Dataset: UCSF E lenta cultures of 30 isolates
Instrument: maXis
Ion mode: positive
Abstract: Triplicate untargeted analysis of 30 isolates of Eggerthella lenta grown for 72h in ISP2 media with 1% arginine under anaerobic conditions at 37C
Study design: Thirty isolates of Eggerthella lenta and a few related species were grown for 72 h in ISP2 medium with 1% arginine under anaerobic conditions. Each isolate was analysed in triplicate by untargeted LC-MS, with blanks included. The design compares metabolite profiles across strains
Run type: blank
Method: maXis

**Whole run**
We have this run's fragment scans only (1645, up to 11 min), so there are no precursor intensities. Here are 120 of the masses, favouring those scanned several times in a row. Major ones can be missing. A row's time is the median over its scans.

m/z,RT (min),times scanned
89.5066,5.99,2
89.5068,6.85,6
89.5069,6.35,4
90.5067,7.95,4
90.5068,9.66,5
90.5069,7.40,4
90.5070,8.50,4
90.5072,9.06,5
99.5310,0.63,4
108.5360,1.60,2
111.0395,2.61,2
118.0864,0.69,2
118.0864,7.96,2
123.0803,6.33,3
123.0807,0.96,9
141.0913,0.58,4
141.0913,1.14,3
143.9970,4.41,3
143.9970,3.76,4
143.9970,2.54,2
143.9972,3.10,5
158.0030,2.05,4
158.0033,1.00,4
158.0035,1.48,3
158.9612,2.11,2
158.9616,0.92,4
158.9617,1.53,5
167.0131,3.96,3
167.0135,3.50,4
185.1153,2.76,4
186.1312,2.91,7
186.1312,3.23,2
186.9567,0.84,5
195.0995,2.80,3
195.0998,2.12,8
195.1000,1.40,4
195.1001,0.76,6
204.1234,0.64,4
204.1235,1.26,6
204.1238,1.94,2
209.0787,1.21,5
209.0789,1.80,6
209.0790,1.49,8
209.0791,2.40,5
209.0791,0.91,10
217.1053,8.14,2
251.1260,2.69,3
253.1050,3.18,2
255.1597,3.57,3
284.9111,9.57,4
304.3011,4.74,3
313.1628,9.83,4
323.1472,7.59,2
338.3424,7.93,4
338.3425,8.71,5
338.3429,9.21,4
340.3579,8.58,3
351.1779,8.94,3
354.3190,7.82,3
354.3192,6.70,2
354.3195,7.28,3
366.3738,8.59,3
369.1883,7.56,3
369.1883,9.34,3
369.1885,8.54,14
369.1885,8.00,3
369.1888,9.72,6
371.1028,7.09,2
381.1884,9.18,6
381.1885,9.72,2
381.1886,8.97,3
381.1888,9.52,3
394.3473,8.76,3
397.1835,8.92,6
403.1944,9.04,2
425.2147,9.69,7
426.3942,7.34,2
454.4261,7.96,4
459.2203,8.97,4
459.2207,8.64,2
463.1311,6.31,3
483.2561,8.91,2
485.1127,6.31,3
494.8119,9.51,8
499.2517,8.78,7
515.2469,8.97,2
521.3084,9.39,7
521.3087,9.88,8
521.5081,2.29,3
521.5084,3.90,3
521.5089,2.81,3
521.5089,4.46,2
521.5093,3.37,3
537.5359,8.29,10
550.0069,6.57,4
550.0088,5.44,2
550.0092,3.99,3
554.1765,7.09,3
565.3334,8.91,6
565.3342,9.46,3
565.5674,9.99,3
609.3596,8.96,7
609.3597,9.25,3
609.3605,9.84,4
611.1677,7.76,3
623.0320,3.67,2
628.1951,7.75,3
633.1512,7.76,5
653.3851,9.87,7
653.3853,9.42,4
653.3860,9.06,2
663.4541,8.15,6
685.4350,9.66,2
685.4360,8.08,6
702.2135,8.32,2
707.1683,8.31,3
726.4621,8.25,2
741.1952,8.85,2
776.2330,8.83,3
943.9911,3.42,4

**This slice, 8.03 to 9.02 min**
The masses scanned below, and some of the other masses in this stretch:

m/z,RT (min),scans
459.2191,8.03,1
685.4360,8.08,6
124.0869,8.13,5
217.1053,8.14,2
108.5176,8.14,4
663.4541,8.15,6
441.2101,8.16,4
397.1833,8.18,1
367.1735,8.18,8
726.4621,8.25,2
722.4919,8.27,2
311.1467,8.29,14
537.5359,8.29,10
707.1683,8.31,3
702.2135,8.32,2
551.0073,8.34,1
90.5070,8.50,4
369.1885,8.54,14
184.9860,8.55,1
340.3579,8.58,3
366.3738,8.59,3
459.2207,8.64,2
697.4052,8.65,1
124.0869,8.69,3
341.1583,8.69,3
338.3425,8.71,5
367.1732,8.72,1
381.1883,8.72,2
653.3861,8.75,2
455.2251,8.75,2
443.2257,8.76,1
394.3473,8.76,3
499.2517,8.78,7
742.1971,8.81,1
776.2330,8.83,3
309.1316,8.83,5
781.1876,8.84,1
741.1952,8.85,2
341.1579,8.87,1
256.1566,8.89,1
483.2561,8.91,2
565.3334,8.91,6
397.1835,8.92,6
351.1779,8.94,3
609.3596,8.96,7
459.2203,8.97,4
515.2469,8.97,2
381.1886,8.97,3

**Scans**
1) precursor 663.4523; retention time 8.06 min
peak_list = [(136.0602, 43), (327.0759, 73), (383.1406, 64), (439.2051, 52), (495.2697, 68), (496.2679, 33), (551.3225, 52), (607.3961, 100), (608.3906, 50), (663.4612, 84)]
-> Unknown.

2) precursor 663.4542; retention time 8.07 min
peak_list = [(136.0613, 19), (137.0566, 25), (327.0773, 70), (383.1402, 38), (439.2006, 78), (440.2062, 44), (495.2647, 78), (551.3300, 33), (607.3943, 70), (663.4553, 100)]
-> Tentatively Tris(2,4-di-tert-butylphenyl)phosphate, CC(C)(C)c1ccc(OP(=O)(Oc2ccc(C(C)(C)C)cc2C(C)(C)C)Oc2ccc(C(C)(C)C)cc2C(C)(C)C)c(C(C)(C)C)c1 or a related isomer (C42H63O4P, [M+H]+).

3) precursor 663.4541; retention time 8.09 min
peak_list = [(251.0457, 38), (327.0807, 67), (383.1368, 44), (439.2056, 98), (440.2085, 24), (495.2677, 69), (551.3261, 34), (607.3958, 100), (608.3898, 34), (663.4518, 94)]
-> C42H64O4P+; most likely C42H63O4P as [M+H]+. No structure assigned.

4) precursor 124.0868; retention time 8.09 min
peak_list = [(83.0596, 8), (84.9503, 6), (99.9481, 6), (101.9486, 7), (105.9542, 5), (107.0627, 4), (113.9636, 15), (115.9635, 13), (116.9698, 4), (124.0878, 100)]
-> Composition C6H10N3+; not identified further. A better scan would help confirm this.

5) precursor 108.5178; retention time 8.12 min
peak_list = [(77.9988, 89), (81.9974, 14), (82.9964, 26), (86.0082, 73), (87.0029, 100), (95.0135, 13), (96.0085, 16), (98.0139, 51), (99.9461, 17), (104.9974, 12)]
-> Not annotated.

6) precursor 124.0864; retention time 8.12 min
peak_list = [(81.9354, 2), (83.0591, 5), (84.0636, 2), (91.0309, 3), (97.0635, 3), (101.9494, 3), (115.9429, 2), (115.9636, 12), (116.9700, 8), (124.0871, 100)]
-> Composition C6H10N3+; not identified further. A better scan would help confirm this.

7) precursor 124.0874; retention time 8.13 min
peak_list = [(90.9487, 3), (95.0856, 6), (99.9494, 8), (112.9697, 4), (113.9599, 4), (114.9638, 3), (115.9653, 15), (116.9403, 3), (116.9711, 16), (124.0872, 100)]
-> Composition C6H10N3+; not identified further. A better scan would help confirm this.

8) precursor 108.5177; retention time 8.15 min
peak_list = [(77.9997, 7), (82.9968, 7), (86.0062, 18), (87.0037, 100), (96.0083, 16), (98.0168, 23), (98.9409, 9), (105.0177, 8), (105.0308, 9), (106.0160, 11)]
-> Unassigned.

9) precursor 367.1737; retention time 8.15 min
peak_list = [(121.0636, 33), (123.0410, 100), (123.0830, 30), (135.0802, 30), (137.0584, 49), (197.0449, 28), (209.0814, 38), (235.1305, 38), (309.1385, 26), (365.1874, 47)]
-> Losses from the precursor: C5H8O4 to 235.1305.

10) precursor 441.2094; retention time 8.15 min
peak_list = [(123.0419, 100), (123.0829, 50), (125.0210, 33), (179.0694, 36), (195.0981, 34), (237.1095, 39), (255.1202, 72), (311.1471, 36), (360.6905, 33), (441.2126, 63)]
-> Unassigned.

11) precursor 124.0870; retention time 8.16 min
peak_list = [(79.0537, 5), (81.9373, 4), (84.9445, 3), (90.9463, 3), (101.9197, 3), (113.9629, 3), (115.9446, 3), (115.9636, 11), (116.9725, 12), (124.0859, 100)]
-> Composition C6H10N3+; not identified further. A better scan would help confirm this.

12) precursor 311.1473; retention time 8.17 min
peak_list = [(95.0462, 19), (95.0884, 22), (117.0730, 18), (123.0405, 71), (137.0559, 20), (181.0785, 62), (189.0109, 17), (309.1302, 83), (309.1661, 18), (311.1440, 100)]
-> Not annotated.

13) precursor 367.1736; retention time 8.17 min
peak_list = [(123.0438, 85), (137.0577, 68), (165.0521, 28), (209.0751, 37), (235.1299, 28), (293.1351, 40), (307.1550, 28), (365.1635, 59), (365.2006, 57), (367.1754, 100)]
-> Tentative composition C17H28NaO7+. This spectrum alone may not be enough to confirm it.

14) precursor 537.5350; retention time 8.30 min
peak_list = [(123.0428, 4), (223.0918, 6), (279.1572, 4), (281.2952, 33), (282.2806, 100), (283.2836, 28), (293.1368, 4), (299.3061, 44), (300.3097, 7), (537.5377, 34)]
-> C34H69N2O2+; most likely C34H68N2O2 as [M+H]+. No structure assigned. A better scan would help confirm this.
Structure candidates for C34H68N2O2 [M+H]+, most likely first: N-[2-(hexadecanoylamino)ethyl]hexadecanamide, CCCCCCCCCCCCCCCC(=O)NCCNC(=O)CCCCCCCCCCCCCCC 15%; 2-hexyl-N-[2-(2-hexyldecanoylamino)ethyl]decanamide, CCCCCCCCC(CCCCCC)C(=O)NCCNC(=O)C(CCCCCC)CCCCCCCC 3%; not listed 82%
Peaks: m/z 537.5377 C34H69N2O2+ precursor; m/z 299.3061 C18H39N2O+; m/z 282.2806 C18H36NO+; m/z 281.2952 C18H37N2+

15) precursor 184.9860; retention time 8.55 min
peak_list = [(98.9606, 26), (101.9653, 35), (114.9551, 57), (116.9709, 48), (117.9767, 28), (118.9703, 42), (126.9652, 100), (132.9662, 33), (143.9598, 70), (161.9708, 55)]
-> Reads as inorganic or metal-containing ion.

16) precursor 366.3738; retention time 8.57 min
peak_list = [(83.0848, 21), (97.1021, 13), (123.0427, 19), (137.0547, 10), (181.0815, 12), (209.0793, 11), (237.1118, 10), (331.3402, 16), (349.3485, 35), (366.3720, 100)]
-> Likely the lipid FA 24:1 amide (C24H47NO, [M+H]+).

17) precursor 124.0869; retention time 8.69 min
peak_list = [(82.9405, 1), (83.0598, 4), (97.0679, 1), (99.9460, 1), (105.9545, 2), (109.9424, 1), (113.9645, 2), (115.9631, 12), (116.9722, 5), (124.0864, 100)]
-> Tentative composition C6H10N3+.

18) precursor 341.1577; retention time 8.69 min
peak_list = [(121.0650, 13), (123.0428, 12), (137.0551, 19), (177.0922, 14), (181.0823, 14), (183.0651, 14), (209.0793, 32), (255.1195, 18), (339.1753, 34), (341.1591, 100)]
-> Tentative composition C15H26NaO7+. This spectrum alone may not be enough to confirm it.

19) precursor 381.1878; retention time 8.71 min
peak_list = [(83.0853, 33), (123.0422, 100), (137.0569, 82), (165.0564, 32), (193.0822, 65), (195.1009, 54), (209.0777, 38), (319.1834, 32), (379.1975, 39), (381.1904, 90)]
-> Tentative composition C18H30NaO7+. This spectrum alone may not be enough to confirm it.

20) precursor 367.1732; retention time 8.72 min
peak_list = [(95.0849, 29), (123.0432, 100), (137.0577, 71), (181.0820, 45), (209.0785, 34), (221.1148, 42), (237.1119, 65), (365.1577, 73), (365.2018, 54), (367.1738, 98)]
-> Tentative composition C17H28NaO7+. This spectrum alone may not be enough to confirm it.

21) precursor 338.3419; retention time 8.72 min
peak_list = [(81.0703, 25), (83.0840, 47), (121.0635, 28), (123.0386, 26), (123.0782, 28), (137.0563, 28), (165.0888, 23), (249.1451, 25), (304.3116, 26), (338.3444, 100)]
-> Tentative composition C22H44NO+. A better scan would help confirm this. Much of the strong signal is not assigned to this ion.

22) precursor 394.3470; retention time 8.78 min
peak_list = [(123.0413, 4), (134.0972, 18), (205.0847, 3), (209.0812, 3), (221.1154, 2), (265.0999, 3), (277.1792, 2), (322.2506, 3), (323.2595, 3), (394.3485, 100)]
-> Likely DODPA, CC(C)(C)CC(C)(C)c1ccc(Nc2ccc(C(C)(C)CC(C)(C)C)cc2)cc1 (C28H43N, [M+H]+).

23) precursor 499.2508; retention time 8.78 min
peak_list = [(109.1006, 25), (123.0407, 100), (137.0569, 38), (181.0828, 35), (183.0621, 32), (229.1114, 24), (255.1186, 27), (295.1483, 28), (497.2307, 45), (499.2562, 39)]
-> Low-mass fragments fit 109.1006 C8H13+.

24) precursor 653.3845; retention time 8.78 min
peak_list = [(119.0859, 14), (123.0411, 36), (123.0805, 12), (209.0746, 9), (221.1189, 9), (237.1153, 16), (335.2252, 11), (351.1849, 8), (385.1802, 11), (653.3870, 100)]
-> Low-mass fragments fit 119.0859 C9H11+.

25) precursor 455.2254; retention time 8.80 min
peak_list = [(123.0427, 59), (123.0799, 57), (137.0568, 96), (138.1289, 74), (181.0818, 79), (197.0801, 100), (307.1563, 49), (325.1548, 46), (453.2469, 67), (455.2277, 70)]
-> Low-mass fragments fit 138.1289 C9H16N+.

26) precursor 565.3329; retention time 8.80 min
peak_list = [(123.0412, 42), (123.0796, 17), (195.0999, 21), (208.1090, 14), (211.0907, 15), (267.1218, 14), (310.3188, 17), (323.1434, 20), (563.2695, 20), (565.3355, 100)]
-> Unassigned.

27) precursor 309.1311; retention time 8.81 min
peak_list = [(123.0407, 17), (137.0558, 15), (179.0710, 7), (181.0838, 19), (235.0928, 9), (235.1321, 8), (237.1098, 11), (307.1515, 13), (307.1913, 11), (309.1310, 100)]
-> No confident match or formula.

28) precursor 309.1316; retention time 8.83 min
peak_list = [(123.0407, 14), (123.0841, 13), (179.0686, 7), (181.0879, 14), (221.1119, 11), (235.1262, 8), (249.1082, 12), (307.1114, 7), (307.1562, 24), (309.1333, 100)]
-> No confident match or formula.

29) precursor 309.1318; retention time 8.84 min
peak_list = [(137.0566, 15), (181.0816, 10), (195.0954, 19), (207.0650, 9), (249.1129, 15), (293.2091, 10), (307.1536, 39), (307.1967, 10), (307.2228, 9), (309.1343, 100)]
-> Not annotated.

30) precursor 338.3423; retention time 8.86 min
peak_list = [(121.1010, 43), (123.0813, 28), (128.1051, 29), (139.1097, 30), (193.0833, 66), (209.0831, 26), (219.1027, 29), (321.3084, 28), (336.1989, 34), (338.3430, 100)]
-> Low-mass fragments fit 123.0813 C8H11O+, 121.1010 C9H13+.

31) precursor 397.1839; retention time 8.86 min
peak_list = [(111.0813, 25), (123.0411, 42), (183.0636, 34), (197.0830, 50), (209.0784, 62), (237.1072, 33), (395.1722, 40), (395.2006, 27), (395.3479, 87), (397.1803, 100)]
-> Low-mass fragments fit 111.0813 C7H11O+.

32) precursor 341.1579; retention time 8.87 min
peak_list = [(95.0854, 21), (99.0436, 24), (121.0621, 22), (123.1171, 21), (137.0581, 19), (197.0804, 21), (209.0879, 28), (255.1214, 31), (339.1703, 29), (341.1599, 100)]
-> Tentative composition C16H22N4NaO3+. Another ion of the same compound would help confirm this.
Peaks: m/z 341.1599 C16H22N4NaO3+ precursor; m/z 255.1214 C12H16N4NaO+ (loss of C4H6O2); m/z 197.0804 C9H10N4Na+; m/z 137.0581 C6H10NaO2+; m/z 123.1171 C9H15+; m/z 121.0621 C6H10NaO+; m/z 99.0436 C5H7O2+; m/z 95.0854 C7H11+

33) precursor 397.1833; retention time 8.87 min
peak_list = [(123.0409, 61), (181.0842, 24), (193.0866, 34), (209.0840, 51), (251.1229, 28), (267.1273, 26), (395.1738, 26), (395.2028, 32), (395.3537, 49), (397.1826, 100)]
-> No confident match or formula.

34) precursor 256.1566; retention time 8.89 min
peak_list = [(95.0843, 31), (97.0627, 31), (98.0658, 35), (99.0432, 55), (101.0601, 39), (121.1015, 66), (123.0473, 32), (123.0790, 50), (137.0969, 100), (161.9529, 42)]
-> Tentative composition C13H22NO4+. A better scan would help confirm this.

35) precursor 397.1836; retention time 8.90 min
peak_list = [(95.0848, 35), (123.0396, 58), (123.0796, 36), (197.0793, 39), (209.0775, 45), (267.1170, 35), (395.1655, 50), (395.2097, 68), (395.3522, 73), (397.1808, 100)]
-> Not annotated.

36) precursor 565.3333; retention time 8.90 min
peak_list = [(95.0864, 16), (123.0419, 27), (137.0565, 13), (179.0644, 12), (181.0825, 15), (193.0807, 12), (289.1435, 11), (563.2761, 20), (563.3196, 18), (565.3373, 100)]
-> Low-mass fragments fit 95.0864 C7H11+.

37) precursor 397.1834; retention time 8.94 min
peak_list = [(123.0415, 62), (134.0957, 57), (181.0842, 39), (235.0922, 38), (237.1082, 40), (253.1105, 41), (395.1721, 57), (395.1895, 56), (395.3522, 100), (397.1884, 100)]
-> Unassigned.

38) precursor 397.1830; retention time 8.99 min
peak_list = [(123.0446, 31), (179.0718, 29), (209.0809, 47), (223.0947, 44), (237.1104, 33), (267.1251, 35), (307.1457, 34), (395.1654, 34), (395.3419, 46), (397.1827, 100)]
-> Tentative composition C18H30NaO8+. This spectrum alone may not be enough to confirm it.

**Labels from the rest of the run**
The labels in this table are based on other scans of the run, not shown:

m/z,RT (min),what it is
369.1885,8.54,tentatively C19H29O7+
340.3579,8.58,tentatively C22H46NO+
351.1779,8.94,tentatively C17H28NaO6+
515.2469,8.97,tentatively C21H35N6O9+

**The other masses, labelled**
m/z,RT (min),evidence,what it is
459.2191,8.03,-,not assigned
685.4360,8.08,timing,"probably [M+Na]+ of the molecule that gives 663.4541 (tentatively Tris(2,4-di-tert-butylphenyl)phosphate or an isomer), usually a lab contaminant"
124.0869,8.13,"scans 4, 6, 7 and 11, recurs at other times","probably C6H10N3+ (perhaps background, or a peak's tail)"
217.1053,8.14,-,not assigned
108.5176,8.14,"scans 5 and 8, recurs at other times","not assigned (perhaps background, or a peak's tail)"
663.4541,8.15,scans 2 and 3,"tentatively Tris(2,4-di-tert-butylphenyl)phosphate or an isomer, C42H63O4P [M+H]+, usually a lab contaminant"
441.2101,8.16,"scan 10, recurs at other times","not assigned (perhaps background, or a peak's tail)"
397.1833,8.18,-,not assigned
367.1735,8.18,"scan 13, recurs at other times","tentatively C17H28NaO7+ (perhaps background, or a peak's tail)"
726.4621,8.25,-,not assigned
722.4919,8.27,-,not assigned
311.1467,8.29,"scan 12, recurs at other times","not assigned (perhaps background, or a peak's tail)"
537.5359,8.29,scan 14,probably C34H68N2O2 [M+H]+
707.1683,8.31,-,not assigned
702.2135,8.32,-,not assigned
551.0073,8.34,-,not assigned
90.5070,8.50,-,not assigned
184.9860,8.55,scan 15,probably an inorganic or metal-containing ion
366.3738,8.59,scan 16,"likely FA 24:1 amide, C24H47NO [M+H]+, usually a lab contaminant"
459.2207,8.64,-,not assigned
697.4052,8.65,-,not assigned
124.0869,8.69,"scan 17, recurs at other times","tentatively C6H10N3+ (perhaps background, or a peak's tail)"
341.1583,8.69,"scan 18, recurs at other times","tentatively C15H26NaO7+ (perhaps background, or a peak's tail)"
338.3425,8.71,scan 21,tentatively C22H44NO+ (the spectrum may be mixed)
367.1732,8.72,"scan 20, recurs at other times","tentatively C17H28NaO7+ (perhaps background, or a peak's tail)"
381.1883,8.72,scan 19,tentatively C18H30NaO7+
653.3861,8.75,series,"likely an ethoxylated polymer, in a series 44.026 Da apart in neutral mass"
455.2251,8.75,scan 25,not assigned
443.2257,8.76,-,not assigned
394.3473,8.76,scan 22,"likely DODPA, C28H43N [M+H]+, usually a lab contaminant"
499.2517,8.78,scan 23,not assigned
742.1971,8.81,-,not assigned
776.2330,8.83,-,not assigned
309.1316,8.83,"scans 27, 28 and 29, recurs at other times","not assigned (perhaps background, or a peak's tail)"
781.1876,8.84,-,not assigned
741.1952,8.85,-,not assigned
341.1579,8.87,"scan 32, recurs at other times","tentatively C16H22N4NaO3+ (perhaps background, or a peak's tail)"
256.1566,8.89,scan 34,tentatively C13H22NO4+
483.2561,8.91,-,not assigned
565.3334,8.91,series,"likely an ethoxylated polymer, in a series 44.026 Da apart in neutral mass"
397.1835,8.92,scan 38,tentatively C18H30NaO8+
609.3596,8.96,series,"likely an ethoxylated polymer, in a series 44.026 Da apart in neutral mass"
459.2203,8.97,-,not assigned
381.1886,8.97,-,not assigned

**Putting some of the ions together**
- At 8.15 min, 2 masses probably come from one molecule, tentatively Tris(2,4-di-tert-butylphenyl)phosphate or an isomer (C42H63O4P), usually a lab contaminant: 663.4541 [M+H]+ and 685.4360 [M+Na]+.